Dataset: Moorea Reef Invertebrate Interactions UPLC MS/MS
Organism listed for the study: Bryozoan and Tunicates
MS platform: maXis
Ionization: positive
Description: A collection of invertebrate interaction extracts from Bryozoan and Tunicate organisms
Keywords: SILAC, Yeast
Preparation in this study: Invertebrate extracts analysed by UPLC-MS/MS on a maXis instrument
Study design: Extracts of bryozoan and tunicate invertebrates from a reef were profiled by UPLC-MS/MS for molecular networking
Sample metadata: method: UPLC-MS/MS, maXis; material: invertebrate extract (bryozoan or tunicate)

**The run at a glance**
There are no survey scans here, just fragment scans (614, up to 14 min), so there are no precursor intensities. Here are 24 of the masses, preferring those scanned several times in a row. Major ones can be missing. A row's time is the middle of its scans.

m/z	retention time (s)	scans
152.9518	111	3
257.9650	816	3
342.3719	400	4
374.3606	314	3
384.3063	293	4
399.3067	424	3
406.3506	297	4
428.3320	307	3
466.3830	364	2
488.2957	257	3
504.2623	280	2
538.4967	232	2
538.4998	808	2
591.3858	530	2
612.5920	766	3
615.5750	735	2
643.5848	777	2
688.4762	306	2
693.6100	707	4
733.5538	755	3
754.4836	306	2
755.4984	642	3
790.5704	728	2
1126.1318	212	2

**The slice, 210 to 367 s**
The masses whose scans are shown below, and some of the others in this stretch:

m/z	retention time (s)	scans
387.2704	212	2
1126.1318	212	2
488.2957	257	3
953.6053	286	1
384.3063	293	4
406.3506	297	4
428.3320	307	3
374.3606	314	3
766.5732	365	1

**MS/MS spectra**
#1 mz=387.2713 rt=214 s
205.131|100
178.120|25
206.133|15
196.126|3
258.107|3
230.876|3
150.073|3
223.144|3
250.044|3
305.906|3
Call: The ion is C20H36N4NaO2+.

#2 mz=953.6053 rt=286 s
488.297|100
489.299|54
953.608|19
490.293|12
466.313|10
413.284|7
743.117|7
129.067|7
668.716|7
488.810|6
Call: The ion is C52H86N2NaO12+.

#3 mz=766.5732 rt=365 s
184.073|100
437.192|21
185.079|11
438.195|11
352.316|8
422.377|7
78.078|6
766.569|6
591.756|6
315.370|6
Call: The ion is C44H81NO7P+. Likely class: Glycerophospholipids.

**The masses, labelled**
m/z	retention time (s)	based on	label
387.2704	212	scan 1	C20H36N4NaO2+
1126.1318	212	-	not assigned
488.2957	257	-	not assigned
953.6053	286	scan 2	C52H86N2NaO12+
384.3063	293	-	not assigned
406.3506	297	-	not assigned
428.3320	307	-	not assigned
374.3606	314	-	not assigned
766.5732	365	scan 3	C44H81NO7P+